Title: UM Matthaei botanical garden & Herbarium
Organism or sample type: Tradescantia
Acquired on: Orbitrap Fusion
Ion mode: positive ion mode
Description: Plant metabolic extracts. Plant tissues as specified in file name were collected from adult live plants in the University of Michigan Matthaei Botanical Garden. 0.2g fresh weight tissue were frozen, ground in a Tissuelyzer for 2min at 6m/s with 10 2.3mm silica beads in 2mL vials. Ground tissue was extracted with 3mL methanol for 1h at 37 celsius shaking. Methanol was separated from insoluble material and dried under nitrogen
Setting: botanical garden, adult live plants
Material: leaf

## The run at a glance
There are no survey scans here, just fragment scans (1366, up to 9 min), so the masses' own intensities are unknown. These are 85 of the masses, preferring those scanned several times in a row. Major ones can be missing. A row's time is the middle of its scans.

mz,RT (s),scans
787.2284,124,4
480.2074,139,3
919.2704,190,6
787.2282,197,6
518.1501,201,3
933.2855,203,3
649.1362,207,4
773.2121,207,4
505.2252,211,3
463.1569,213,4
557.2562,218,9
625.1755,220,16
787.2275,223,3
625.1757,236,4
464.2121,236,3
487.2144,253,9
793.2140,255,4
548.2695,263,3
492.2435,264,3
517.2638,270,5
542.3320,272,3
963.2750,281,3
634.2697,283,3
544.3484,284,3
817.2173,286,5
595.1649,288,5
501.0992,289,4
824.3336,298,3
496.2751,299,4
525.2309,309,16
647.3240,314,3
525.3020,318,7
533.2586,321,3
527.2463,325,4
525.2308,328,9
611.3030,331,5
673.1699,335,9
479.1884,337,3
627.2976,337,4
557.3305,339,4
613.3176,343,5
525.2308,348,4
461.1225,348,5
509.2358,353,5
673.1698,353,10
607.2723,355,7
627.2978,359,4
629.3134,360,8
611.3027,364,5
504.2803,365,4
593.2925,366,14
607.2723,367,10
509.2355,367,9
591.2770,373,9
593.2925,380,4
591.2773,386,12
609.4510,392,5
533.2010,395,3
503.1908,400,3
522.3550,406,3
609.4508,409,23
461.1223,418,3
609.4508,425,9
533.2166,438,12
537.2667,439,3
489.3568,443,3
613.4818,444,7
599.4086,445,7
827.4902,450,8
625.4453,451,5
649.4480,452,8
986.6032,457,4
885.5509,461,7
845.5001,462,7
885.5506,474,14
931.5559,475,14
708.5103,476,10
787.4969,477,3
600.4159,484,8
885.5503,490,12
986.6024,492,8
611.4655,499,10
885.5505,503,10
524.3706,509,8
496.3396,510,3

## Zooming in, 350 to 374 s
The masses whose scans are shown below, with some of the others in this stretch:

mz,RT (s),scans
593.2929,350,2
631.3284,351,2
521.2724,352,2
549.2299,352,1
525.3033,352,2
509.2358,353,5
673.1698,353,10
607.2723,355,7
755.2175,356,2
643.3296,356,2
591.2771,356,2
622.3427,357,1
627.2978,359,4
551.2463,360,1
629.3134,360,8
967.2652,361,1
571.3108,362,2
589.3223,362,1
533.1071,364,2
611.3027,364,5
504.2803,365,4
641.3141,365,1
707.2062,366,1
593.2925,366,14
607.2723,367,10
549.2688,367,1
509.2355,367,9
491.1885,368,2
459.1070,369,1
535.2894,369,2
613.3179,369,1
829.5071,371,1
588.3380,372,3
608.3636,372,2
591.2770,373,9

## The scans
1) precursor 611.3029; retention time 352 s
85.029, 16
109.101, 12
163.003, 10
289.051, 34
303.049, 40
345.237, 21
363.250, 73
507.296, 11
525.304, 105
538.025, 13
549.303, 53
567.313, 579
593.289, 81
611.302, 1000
C29H48NaO12+; most likely C29H48O12 as [M+Na]+. No structure assigned.

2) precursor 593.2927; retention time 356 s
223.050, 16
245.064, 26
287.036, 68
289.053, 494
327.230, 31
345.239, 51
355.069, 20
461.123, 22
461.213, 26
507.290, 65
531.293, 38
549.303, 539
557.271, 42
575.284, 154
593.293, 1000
The ion is C29H46NaO11+.

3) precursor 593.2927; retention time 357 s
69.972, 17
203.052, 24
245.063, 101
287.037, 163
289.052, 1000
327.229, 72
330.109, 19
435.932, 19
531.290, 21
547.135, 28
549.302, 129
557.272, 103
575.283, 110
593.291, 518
C29H46NaO11+; most likely C29H46O11 as [M+Na]+. No structure assigned.

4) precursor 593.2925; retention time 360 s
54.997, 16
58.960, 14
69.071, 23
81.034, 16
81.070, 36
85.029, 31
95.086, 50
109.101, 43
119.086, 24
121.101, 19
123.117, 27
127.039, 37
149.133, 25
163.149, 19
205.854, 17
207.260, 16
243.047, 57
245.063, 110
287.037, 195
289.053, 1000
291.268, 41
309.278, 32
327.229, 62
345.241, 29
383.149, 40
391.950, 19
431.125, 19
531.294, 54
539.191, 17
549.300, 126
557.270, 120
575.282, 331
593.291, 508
C29H46NaO11+; most likely C29H46O11 as [M+Na]+. No structure assigned.

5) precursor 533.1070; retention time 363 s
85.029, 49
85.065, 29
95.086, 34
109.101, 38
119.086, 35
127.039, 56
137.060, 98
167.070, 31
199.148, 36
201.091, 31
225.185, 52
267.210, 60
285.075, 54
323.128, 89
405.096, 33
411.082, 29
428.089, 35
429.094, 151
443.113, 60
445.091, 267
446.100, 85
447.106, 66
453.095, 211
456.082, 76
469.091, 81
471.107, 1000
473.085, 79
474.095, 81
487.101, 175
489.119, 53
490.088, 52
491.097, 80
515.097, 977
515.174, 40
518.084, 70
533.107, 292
Best ion formula, uncertain: C28H21O11+.

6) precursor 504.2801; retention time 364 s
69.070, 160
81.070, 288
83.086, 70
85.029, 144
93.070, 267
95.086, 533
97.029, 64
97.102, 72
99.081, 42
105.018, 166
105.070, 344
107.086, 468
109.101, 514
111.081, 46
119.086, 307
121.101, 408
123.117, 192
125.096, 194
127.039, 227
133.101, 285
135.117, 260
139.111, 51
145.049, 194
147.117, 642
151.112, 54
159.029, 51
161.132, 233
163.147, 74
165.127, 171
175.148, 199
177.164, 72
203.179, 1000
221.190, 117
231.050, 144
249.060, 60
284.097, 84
C24H42NO10+; most likely C24H38O10 as [M+NH4]+. No structure assigned. Confidence 0.98.
Peak formulas, by exact mass: 69.070: C5H9+; 81.070: C6H9+; 83.086: C6H11+; 85.029: C4H5O2+; 93.070: C7H9+; 95.086: C7H11+; 97.029: C5H5O2+; 97.102: C7H13+; 99.081: C6H11O+; 105.018: C3H5O4+; 105.070: C8H9+; 107.086: C8H11+; 109.101: C8H13+; 111.081: C7H11O+; 119.086: C9H11+; 121.101: C9H13+; 123.117: C9H15+; 125.096: C8H13O+; 127.039: C6H7O3+; 133.101: C10H13+; 135.117: C10H15+; 139.111: C9H15O+; 145.049: C6H9O4+; 147.117: C11H15+; 151.112: C10H15O+; 159.029: C6H7O5+; 161.132: C12H17+; 165.127: C11H17O+; 175.148: C13H19+; 177.164: C13H21+; 203.179: C15H23+; 221.190: C15H25O+; 231.050: C9H11O7+; 249.060: C9H13O8+; 284.097: C9H18NO9+

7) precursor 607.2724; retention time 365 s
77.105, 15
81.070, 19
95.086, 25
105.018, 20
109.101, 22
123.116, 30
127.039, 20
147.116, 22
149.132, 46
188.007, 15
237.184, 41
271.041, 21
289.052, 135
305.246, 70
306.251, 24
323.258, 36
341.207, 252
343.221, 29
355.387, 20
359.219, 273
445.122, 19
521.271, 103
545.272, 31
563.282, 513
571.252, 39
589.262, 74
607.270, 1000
C29H44NaO12+; most likely C29H44O12 as [M+Na]+. No structure assigned.

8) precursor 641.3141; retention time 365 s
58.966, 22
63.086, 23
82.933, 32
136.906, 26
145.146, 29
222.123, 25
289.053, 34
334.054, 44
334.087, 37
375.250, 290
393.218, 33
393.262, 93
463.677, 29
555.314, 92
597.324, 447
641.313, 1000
C30H50NaO13+; most likely C30H50O13 as [M+Na]+. No structure assigned.

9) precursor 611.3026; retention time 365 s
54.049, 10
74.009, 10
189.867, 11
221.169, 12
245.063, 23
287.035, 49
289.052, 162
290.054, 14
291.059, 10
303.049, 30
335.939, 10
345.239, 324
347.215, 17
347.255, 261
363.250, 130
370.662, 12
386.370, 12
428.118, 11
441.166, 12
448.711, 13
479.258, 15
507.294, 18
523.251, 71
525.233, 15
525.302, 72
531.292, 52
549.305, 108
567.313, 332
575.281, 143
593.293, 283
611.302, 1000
C29H48NaO12+; most likely C29H48O12 as [M+Na]+. No structure assigned.

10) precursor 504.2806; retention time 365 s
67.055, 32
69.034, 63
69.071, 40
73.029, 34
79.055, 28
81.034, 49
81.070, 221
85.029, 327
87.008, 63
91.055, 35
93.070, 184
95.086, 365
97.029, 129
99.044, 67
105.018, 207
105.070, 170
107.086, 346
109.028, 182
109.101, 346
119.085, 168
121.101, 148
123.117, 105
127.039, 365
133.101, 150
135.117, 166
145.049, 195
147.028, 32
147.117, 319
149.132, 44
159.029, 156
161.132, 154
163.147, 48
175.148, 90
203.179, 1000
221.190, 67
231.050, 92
C24H42NO10+; most likely C24H38O10 as [M+NH4]+. No structure assigned. Confidence 0.99.
Peak formulas, by exact mass: 69.034: C4H5O+; 81.034: C5H5O+; 81.070: C6H9+; 85.029: C4H5O2+; 87.008: C3H3O3+; 93.070: C7H9+; 95.086: C7H11+; 97.029: C5H5O2+; 99.044: C5H7O2+; 105.018: C3H5O4+; 105.070: C8H9+; 107.086: C8H11+; 109.028: C6H5O2+; 109.101: C8H13+; 119.085: C9H11+; 121.101: C9H13+; 123.117: C9H15+; 127.039: C6H7O3+; 133.101: C10H13+; 135.117: C10H15+; 145.049: C6H9O4+; 147.117: C11H15+; 149.132: C11H17+; 159.029: C6H7O5+; 161.132: C12H17+; 175.148: C13H19+; 203.179: C15H23+; 221.190: C15H25O+; 231.050: C9H11O7+

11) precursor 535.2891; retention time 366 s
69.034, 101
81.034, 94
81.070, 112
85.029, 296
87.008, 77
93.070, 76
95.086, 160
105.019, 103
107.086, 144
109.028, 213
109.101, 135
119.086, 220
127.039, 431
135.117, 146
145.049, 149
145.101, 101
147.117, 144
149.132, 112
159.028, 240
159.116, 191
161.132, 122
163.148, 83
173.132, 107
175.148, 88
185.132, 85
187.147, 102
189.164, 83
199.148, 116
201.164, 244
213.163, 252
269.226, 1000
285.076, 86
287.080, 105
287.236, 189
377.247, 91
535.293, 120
The ion is C29H43O9+. Confidence 0.93.
Peak formulas, by exact mass: 69.034: C4H5O+; 81.034: C5H5O+; 81.070: C6H9+; 85.029: C4H5O2+; 87.008: C3H3O3+; 93.070: C7H9+; 95.086: C7H11+; 105.019: C3H5O4+; 107.086: C8H11+; 109.028: C6H5O2+; 109.101: C8H13+; 119.086: C9H11+; 127.039: C6H7O3+; 135.117: C10H15+; 145.049: C6H9O4+; 145.101: C11H13+; 147.117: C11H15+; 149.132: C11H17+; 159.028: C6H7O5+; 159.116: C12H15+; 161.132: C12H17+; 163.148: C12H19+; 175.148: C13H19+; 189.164: C14H21+; 199.148: C15H19+; 201.164: C15H21+; 213.163: C16H21+; 269.226: C20H29+; 285.076: C16H13O5+; 377.247: C26H33O2+; 535.293: C29H43O9+ precursor

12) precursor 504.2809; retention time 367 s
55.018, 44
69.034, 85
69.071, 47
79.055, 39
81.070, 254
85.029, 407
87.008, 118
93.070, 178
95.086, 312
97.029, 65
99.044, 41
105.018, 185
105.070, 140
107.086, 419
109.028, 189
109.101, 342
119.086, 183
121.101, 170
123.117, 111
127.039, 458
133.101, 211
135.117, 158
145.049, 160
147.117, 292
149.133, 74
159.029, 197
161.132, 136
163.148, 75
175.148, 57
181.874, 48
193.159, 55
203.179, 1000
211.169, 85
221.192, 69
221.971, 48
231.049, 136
C24H42NO10+; most likely C24H38O10 as [M+NH4]+. No structure assigned. Confidence 0.99.
Peak formulas, by exact mass: 55.018: C3H3O+; 69.034: C4H5O+; 69.071: C5H9+; 81.070: C6H9+; 85.029: C4H5O2+; 87.008: C3H3O3+; 93.070: C7H9+; 95.086: C7H11+; 97.029: C5H5O2+; 99.044: C5H7O2+; 105.018: C3H5O4+; 105.070: C8H9+; 107.086: C8H11+; 109.028: C6H5O2+; 109.101: C8H13+; 119.086: C9H11+; 121.101: C9H13+; 123.117: C9H15+; 127.039: C6H7O3+; 133.101: C10H13+; 135.117: C10H15+; 145.049: C6H9O4+; 147.117: C11H15+; 149.133: C11H17+; 159.029: C6H7O5+; 161.132: C12H17+; 163.148: C12H19+; 175.148: C13H19+; 193.159: C13H21O+; 203.179: C15H23+; 211.169: C13H23O2+

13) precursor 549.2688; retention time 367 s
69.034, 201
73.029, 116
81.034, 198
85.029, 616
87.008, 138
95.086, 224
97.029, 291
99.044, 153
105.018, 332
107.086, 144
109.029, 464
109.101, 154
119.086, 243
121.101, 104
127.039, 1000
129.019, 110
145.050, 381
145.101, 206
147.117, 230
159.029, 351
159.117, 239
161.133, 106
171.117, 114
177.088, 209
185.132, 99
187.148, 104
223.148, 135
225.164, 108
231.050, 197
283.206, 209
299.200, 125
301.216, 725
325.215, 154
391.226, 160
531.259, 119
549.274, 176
The ion is C29H41O10+. Confidence 0.94.
Peak formulas, by exact mass: 69.034: C4H5O+; 73.029: C3H5O2+; 81.034: C5H5O+; 85.029: C4H5O2+; 87.008: C3H3O3+; 95.086: C7H11+; 97.029: C5H5O2+; 99.044: C5H7O2+; 105.018: C3H5O4+; 107.086: C8H11+; 109.029: C6H5O2+; 109.101: C8H13+; 119.086: C9H11+; 121.101: C9H13+; 127.039: C6H7O3+; 129.019: C5H5O4+; 145.050: C6H9O4+; 145.101: C11H13+; 147.117: C11H15+; 159.029: C6H7O5+; 159.117: C12H15+; 161.133: C12H17+; 171.117: C13H15+; 185.132: C14H17+; 187.148: C14H19+; 223.148: C17H19+; 225.164: C17H21+; 231.050: C9H11O7+; 283.206: C20H27O+; 299.200: C20H27O2+; 301.216: C20H29O2+; 531.259: C29H39O9+ (loss of H2O); 549.274: C29H41O10+ precursor

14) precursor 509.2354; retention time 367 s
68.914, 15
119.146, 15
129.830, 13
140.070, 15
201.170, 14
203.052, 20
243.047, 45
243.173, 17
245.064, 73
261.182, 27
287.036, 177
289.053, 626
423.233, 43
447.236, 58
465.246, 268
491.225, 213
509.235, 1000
Appears at about the same time as scan 6, and the two masses fit one molecule, C24H38O10, as [M+NH4]+ there and [M+Na]+ here. So this ion is probably C24H38NaO10+.
Peak formulas, by exact mass: 245.064: C8H14NaO7+; 289.053: C9H14NaO9+; 447.236: C23H36NaO7+ (loss of CH2O3); 465.246: C23H38NaO8+ (loss of CO2); 491.225: C24H36NaO9+ (loss of H2O); 509.235: C24H38NaO10+ precursor

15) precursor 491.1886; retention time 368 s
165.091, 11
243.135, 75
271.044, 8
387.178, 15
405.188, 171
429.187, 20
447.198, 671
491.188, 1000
C23H32NaO10+; most likely C23H32O10 as [M+Na]+. No structure assigned.

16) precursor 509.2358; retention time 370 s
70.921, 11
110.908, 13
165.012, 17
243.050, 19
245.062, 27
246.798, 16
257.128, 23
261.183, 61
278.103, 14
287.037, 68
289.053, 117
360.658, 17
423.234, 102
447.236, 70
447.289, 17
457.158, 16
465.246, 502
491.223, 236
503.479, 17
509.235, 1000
Appears at about the same time as scan 6, and together they fit one molecule, C24H38O10, as [M+NH4]+ there and [M+Na]+ here. So this ion is probably C24H38NaO10+.
Peak formulas, by exact mass: 261.183: C15H26NaO2+; 289.053: C9H14NaO9+; 447.236: C23H36NaO7+ (loss of CH2O3); 465.246: C23H38NaO8+ (loss of CO2); 509.235: C24H38NaO10+ precursor

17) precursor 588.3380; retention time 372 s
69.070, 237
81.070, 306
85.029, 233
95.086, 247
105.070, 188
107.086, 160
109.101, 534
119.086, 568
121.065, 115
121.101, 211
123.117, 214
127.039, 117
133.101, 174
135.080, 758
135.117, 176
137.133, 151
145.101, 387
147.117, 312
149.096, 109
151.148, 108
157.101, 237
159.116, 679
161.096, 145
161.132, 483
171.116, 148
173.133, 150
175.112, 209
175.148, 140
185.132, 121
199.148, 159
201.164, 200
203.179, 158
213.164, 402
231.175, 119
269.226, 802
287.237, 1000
Level 3: C29H46O11 | [M+NH4]+ | C=C1C(OC2OC(CO)C(O)C(O)C2O)CC2C(C)(C)C(O)CCC2(C)C1CCC(C)=CCOC(=O)CC(=O)O or isomer.
Peak formulas, by exact mass: 69.070: C5H9+; 81.070: C6H9+; 85.029: C4H5O2+; 95.086: C7H11+; 105.070: C8H9+; 107.086: C8H11+; 109.101: C8H13+; 119.086: C9H11+; 121.065: C8H9O+; 121.101: C9H13+; 123.117: C9H15+; 133.101: C10H13+; 135.117: C10H15+; 137.133: C10H17+; 145.101: C11H13+; 147.117: C11H15+; 157.101: C12H13+; 159.116: C12H15+; 161.132: C12H17+; 173.133: C13H17+; 175.148: C13H19+; 185.132: C14H17+; 199.148: C15H19+; 201.164: C15H21+; 213.164: C16H21+; 269.226: C20H29+; 287.237: C20H31O+

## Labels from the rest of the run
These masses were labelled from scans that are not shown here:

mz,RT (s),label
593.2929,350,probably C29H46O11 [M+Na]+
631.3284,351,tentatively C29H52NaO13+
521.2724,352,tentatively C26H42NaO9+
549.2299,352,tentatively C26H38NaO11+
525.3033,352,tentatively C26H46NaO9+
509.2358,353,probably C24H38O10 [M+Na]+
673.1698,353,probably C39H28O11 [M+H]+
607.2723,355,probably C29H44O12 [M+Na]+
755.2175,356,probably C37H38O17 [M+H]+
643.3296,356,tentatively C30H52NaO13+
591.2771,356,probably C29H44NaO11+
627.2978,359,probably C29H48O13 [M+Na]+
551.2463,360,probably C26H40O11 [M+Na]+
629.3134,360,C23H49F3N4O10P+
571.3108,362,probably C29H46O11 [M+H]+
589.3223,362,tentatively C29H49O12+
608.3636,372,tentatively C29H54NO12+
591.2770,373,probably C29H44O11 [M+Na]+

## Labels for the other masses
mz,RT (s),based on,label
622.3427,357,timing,probably [M+NH4]+ of the molecule that gives 627.2978 (C29H48O13)
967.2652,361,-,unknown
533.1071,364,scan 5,tentatively C28H21O11+
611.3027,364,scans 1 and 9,probably C29H48O12 [M+Na]+
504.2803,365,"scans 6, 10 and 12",probably C24H38O10 [M+NH4]+
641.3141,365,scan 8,probably C30H50O13 [M+Na]+
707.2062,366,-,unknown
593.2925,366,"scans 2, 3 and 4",probably C29H46O11 [M+Na]+
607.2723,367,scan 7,probably C29H44O12 [M+Na]+
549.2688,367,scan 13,C29H41O10+
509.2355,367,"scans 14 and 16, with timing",probably [M+Na]+ of the molecule that gives 504.2803 (C24H38O10)
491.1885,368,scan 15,probably C23H32O10 [M+Na]+
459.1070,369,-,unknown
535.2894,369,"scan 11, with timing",probably [M+H-2H2O]+ of the molecule that gives 588.3380 (C29H46O11)
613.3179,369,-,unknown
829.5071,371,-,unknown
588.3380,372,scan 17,"tentatively C=C1C(OC2OC(CO)C(O)C(O)C2O)CC2C(C)(C)C(O)CCC2(C)C1CCC(C)=CCOC(=O)CC(=O)O or an isomer, C29H46O11 [M+NH4]+"

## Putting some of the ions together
- At 359 s, 2 masses probably come from one molecule, C29H48O13: 627.2978 [M+Na]+ and 622.3427 [M+NH4]+.
- At 365 s, 2 masses probably come from one molecule, C24H38O10: 504.2803 [M+NH4]+ and 509.2355 [M+Na]+.
- At 372 s, 2 masses probably come from one molecule, tentatively C=C1C(OC2OC(CO)C(O)C(O)C2O)CC2C(C)(C)C(O)CCC2(C)C1CCC(C)=CCOC(=O)CC(=O)O or an isomer (C29H46O11): 588.3380 [M+NH4]+ and 535.2894 [M+H-2H2O]+.